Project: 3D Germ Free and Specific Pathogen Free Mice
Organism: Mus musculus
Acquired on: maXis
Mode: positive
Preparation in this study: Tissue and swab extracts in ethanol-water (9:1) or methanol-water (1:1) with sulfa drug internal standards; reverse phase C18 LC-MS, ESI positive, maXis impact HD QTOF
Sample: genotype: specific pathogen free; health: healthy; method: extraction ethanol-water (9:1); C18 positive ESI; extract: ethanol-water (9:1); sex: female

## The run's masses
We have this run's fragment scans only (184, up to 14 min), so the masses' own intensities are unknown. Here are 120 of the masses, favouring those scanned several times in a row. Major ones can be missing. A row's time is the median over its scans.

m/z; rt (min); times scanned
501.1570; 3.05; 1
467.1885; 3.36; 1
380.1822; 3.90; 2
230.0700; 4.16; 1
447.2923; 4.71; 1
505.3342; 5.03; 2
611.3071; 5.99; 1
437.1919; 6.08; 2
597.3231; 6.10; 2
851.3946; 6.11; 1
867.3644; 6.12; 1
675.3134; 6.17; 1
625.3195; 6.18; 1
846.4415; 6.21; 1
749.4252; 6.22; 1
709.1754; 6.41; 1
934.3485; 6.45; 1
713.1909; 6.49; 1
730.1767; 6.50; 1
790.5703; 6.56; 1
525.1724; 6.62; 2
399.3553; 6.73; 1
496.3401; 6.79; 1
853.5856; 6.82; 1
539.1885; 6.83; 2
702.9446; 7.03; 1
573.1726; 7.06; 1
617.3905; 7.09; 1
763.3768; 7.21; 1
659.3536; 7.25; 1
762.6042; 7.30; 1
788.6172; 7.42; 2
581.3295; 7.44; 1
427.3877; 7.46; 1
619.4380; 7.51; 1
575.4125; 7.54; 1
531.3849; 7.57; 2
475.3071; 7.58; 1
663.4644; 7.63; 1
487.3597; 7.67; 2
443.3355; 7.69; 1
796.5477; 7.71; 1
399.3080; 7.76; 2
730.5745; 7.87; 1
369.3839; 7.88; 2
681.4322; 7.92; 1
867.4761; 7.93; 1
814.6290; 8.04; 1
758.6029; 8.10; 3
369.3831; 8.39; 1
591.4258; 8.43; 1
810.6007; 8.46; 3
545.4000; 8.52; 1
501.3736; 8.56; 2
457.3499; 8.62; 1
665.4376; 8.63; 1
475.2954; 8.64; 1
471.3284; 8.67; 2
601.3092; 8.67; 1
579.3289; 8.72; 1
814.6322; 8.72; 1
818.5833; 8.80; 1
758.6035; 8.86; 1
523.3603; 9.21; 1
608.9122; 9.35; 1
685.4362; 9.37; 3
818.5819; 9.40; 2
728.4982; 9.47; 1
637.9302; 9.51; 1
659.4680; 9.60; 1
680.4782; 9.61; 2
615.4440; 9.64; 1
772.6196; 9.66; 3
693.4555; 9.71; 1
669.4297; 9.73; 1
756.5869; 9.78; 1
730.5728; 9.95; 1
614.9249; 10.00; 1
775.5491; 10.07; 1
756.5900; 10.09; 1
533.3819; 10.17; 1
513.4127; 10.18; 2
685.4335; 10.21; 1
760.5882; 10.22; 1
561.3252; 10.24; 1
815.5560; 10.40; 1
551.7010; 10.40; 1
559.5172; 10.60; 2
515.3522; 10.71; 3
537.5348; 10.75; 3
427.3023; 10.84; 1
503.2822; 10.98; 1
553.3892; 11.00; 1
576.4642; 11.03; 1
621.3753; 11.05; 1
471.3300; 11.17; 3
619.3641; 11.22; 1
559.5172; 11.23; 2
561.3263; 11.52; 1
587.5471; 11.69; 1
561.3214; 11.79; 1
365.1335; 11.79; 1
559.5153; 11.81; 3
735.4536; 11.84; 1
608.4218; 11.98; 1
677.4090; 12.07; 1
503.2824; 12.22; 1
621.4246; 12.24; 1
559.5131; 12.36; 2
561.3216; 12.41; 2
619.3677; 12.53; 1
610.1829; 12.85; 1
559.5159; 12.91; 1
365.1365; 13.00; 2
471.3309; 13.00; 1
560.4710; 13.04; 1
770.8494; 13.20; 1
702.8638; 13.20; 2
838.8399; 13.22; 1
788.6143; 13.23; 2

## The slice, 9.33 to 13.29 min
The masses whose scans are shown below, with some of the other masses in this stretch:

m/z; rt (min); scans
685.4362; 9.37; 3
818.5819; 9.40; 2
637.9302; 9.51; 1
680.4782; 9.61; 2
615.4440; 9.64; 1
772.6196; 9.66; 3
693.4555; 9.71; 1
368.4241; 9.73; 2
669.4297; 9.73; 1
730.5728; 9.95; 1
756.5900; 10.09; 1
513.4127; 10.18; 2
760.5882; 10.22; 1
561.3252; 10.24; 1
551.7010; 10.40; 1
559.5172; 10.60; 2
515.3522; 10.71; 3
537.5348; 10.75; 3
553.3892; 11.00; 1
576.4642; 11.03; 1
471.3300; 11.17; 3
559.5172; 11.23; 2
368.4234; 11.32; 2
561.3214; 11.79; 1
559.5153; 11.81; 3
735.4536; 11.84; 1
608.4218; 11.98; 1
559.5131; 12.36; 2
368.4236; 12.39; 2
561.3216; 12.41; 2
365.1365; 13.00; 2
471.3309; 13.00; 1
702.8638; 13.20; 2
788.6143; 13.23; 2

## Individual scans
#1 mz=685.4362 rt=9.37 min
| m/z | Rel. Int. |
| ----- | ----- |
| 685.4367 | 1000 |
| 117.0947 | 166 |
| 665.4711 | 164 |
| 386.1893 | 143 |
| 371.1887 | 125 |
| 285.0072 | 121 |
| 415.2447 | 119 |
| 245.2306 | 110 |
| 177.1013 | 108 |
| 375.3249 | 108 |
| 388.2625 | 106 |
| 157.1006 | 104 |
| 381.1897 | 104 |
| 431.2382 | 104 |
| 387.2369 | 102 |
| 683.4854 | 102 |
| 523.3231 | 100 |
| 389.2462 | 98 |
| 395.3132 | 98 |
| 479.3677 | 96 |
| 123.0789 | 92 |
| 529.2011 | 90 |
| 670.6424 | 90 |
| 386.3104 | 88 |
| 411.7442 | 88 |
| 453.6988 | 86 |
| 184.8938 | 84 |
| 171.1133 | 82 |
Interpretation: Tentative composition C42H63NaO4P+. This ion alone may not settle the call.

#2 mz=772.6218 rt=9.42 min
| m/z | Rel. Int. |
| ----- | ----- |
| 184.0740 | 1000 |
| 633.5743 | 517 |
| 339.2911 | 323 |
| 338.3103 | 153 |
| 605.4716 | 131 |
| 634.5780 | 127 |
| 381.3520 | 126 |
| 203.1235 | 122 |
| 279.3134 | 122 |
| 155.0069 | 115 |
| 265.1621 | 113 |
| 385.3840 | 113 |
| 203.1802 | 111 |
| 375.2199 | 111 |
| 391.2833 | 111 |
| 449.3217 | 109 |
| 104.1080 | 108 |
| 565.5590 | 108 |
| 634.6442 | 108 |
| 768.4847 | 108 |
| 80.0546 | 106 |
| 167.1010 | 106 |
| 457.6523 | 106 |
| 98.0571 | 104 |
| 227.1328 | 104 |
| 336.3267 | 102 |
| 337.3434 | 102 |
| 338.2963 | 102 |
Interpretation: ether phosphatidylcholine; PC O-36:2; C44H86NO7P; [M+H]+.
Peak assignments: 184.0740 = C5H15NO4P+ | 203.1802 = C15H23+ | 336.3267 = C22H42NO+ | 339.2911 = C21H39O3+ | 381.3520 = C28H45+ | 385.3840 = C28H49+ | 391.2833 = C24H39O4+ | 565.5590 = C37H73O3+

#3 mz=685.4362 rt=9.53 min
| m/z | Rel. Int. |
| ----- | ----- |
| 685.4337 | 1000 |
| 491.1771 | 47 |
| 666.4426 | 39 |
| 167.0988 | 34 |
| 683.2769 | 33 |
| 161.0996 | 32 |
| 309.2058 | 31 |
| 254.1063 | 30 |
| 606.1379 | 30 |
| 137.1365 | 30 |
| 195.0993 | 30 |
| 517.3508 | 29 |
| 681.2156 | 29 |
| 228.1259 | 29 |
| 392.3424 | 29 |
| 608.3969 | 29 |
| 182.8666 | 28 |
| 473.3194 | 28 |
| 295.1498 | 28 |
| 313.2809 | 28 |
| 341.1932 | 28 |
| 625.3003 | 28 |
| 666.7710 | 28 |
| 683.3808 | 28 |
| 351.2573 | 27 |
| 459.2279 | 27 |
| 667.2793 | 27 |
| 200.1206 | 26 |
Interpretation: Composition C42H63NaO4P+; not identified further. This ion alone may not settle the call.

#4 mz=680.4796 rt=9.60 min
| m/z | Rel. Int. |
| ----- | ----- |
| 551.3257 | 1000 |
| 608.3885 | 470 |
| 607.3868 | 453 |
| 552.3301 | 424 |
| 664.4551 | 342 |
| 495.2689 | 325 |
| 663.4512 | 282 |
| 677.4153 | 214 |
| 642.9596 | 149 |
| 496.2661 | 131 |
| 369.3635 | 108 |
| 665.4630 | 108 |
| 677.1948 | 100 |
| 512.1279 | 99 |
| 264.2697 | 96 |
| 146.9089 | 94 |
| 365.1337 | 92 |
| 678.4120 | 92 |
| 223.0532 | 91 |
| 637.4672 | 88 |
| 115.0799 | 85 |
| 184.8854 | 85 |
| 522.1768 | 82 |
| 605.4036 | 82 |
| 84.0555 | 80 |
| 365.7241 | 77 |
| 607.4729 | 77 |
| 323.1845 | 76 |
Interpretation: Tentative composition C42H67NO4P+. Likely class: Organic phosphoric acids and derivatives.
Peak assignments: 264.2697 = C18H34N+ | 495.2689 = C30H40O4P+ (C12H27N lost) | 551.3257 = C34H48O4P+ (C8H19N lost) | 608.3885 = C37H55NO4P+ (C5H12 lost) | 663.4512 = C42H64O4P+ (NH3 lost)

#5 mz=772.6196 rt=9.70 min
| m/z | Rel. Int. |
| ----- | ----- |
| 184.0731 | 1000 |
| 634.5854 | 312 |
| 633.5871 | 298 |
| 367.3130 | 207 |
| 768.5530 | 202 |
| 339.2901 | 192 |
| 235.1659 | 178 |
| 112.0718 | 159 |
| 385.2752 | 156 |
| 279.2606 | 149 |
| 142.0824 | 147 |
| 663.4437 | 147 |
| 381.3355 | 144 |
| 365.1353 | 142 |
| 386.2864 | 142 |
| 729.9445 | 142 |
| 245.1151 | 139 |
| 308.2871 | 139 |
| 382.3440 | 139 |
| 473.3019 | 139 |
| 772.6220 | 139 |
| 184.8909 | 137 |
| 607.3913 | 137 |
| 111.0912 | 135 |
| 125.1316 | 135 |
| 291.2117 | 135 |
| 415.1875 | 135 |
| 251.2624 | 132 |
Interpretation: Lipid: PC O-36:2 (C44H86NO7P, [M+H]+).
Peak assignments: 125.1316 = C9H17+ | 184.0731 = C5H15NO4P+ | 245.1151 = C8H22O6P+ | 291.2117 = C22H27+ | 339.2901 = C21H39O3+ | 381.3355 = C24H45O3+ | 385.2752 = C25H37O3+ | 386.2864 = C28H36N+ | 473.3019 = C25H46O6P+ | 772.6220 = C44H87NO7P+ precursor

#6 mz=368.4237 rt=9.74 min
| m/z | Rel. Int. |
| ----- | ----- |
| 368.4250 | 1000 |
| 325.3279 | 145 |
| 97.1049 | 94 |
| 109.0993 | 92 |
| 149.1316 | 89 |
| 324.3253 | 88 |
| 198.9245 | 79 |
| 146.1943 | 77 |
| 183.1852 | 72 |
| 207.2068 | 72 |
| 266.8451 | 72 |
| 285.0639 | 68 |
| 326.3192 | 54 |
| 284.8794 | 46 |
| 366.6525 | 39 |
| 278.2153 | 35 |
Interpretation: Tentative composition C25H54N+. This scan alone may not settle the call.

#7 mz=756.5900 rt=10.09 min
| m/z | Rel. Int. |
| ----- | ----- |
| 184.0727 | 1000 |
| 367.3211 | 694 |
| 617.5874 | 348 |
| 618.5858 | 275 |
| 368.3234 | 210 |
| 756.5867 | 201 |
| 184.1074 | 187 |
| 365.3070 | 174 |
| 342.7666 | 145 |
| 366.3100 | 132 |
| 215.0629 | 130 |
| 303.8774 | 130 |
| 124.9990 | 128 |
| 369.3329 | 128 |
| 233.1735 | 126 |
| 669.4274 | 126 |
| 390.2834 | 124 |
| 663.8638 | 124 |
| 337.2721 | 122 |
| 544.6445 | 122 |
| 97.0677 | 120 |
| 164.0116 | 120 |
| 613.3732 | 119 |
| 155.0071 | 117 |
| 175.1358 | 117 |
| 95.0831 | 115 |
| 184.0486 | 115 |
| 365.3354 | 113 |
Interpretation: Tentative composition C43H83NO7P+.
Peak assignments: 124.9990 = C2H6O4P+ | 164.0116 = C4H7NO4P+ | 175.1358 = C12H17N+• | 184.0727 = C5H15NO4P+ | 233.1735 = C12H25O4+ | 337.2721 = C21H37O3+ | 367.3211 = C23H43O3+ | 617.5874 = C41H77O3+ (C2H6NO4P lost) | 756.5867 = C43H83NO7P+ precursor

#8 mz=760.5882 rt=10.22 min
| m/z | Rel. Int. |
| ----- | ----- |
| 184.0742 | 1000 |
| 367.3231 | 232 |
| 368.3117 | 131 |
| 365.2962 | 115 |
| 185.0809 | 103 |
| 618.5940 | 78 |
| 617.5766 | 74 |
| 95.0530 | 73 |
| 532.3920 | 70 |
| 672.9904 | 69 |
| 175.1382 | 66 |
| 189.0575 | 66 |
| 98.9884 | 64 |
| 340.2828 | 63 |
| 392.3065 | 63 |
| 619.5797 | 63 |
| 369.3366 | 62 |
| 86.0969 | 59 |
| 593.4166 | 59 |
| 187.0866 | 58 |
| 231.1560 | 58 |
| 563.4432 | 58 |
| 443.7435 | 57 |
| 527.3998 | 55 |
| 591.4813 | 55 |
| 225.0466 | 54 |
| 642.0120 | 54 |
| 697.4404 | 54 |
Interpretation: phosphatidylcholine; PC 34:1; C42H82NO8P; [M+H]+.
Peak assignments: 86.0969 = C5H12N+ | 184.0742 = C5H15NO4P+ | 185.0809 = C9H13O4+ | 340.2828 = C20H38NO3+ | 367.3231 = C26H41N+• | 369.3366 = C23H45O3+ | 563.4432 = C31H64O6P+ (C11H19NO2 lost) | 593.4166 = C31H62O8P+ (C11H21N lost) | 619.5797 = C37H80O4P+ (C5H3NO4 lost)

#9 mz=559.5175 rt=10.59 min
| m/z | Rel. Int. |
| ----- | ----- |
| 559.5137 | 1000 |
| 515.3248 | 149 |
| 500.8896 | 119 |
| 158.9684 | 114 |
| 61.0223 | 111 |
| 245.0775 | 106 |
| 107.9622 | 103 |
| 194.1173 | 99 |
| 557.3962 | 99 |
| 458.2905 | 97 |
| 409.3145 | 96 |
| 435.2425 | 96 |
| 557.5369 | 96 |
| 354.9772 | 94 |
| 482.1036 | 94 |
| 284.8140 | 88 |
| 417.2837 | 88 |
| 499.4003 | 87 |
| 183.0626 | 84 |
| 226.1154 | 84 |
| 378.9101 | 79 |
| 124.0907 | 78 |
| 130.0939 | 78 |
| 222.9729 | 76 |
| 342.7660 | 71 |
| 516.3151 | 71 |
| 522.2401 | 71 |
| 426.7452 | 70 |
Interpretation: Tentative composition C34H68N2NaO2+. This ion alone may not settle the call.

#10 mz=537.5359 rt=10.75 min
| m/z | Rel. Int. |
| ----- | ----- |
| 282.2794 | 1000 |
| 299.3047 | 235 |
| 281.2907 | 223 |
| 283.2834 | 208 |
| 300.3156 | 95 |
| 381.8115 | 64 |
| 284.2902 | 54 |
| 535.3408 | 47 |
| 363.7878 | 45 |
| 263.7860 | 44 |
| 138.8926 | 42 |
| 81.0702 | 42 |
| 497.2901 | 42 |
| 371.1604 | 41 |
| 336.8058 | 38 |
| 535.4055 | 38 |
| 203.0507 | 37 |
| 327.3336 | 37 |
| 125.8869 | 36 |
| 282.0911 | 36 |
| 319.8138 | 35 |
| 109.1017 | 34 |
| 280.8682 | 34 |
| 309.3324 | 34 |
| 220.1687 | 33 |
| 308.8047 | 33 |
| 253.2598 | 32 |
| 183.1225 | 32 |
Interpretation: [M+H]+ of C34H68N2O2; a weak lead is N-[2-(hexadecanoylamino)ethyl]hexadecanamide, CCCCCCCCCCCCCCCC(=O)NCCNC(=O)CCCCCCCCCCCCCCC or something close to it. Likely class: Fatty Acyls.
Peak assignments: 81.0702 = C6H9+ | 282.2794 = C18H36NO+ | 299.3047 = C18H39N2O+

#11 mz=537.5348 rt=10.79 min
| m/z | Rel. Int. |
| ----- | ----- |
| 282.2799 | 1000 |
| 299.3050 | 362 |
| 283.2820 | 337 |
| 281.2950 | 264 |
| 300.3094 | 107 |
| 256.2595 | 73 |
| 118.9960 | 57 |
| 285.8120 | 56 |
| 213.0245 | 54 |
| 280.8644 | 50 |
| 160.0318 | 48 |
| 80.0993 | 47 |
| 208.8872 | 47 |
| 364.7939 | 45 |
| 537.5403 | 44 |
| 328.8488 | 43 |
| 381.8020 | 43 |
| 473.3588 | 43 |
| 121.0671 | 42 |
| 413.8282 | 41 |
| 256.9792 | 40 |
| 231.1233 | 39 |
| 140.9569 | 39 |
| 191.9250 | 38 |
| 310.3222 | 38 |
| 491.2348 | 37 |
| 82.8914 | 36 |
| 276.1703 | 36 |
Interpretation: Likely formula C34H68N2O2 ([M+H]+, ion C34H69N2O2+). This scan alone may not settle the call.
Peak assignments: 281.2950 = C18H37N2+ | 282.2799 = C18H36NO+ | 299.3050 = C18H39N2O+ | 537.5403 = C34H69N2O2+ precursor
Candidates for C34H68N2O2 [M+H]+, with the chance of each: N-[2-(hexadecanoylamino)ethyl]hexadecanamide, CCCCCCCCCCCCCCCC(=O)NCCNC(=O)CCCCCCCCCCCCCCC: 27% | 2-hexyl-N-[2-(2-hexyldecanoylamino)ethyl]decanamide, CCCCCCCCC(CCCCCC)C(=O)NCCNC(=O)C(CCCCCC)CCCCCCCC: 4% | something else: 69%

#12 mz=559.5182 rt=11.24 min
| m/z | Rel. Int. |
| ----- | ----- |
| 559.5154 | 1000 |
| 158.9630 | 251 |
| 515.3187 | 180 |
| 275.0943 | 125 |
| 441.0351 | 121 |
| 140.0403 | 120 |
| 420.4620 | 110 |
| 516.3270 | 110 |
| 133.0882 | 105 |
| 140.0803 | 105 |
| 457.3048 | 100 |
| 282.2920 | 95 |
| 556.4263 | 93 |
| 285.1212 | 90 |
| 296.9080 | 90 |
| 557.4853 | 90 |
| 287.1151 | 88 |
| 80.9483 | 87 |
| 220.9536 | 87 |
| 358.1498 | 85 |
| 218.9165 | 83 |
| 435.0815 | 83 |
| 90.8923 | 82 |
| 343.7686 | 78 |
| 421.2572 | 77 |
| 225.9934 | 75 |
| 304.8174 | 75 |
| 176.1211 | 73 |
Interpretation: Tentative composition C34H68N2NaO2+. This ion alone may not settle the call.

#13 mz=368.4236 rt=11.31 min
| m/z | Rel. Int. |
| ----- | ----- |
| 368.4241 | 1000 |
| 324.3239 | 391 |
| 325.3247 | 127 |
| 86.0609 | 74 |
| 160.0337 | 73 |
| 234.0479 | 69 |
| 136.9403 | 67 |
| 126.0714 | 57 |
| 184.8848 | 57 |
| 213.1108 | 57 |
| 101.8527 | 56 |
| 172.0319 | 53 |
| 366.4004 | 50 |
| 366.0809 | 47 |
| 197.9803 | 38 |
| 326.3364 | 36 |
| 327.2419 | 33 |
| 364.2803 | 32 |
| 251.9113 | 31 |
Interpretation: Tentative composition C25H54N+. This scan alone may not settle the call.

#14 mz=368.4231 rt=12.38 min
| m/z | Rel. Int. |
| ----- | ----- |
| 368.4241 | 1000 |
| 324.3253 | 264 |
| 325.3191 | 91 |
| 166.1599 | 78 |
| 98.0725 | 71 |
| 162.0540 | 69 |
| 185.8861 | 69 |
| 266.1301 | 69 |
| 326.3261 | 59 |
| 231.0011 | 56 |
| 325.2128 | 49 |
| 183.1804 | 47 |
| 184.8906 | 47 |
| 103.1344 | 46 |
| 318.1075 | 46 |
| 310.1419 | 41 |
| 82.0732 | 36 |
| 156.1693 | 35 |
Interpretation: Tentative composition C25H54N+. This scan alone may not settle the call.

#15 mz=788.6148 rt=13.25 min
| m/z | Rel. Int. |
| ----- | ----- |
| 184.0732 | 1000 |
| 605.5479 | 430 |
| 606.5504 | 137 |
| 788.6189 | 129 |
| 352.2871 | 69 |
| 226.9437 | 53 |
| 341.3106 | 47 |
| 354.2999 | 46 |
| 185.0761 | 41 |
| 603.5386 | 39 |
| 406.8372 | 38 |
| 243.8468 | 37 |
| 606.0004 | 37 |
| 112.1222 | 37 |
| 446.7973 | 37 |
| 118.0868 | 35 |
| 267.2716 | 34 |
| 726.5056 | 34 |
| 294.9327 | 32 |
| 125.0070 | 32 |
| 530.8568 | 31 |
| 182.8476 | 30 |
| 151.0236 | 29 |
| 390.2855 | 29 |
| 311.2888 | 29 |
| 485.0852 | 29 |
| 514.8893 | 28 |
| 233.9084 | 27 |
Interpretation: Lipid: PC 36:1 (C44H86NO8P, [M+H]+).
Peak assignments: 184.0732 = C5H15NO4P+ | 354.2999 = C21H40NO3+ | 605.5479 = C39H73O4+ (C5H14NO4P lost) | 788.6189 = C44H87NO8P+ precursor

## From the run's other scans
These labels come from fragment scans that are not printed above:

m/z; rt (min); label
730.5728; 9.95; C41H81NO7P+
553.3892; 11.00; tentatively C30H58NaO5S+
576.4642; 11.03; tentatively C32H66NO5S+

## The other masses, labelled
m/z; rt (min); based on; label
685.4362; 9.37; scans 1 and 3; tentatively C42H63NaO4P+
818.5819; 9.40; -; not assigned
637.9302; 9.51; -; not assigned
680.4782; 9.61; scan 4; tentatively C42H67NO4P+
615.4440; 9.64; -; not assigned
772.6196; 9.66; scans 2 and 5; PC O-36:2, C44H86NO7P [M+H]+
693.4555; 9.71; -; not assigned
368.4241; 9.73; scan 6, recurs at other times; tentatively C25H54N+ (perhaps background, or a peak's tail)
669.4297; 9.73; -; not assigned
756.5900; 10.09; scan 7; tentatively C43H83NO7P+
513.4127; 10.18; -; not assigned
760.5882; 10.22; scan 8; PC 34:1, C42H82NO8P [M+H]+
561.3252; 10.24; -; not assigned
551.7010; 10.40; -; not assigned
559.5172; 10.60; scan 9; tentatively C34H68N2NaO2+
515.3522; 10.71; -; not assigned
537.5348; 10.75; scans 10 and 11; tentatively N-[2-(hexadecanoylamino)ethyl]hexadecanamide or an isomer, C34H68N2O2 [M+H]+, usually a lab contaminant
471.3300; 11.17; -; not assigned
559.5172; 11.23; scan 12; tentatively C34H68N2NaO2+
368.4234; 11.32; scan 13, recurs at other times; tentatively C25H54N+ (perhaps background, or a peak's tail)
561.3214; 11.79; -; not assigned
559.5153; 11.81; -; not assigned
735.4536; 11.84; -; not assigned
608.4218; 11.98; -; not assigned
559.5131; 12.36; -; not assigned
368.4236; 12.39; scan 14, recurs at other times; tentatively C25H54N+ (perhaps background, or a peak's tail)
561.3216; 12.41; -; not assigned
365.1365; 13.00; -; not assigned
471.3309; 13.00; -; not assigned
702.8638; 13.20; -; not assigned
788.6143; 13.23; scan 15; PC 36:1, C44H86NO8P [M+H]+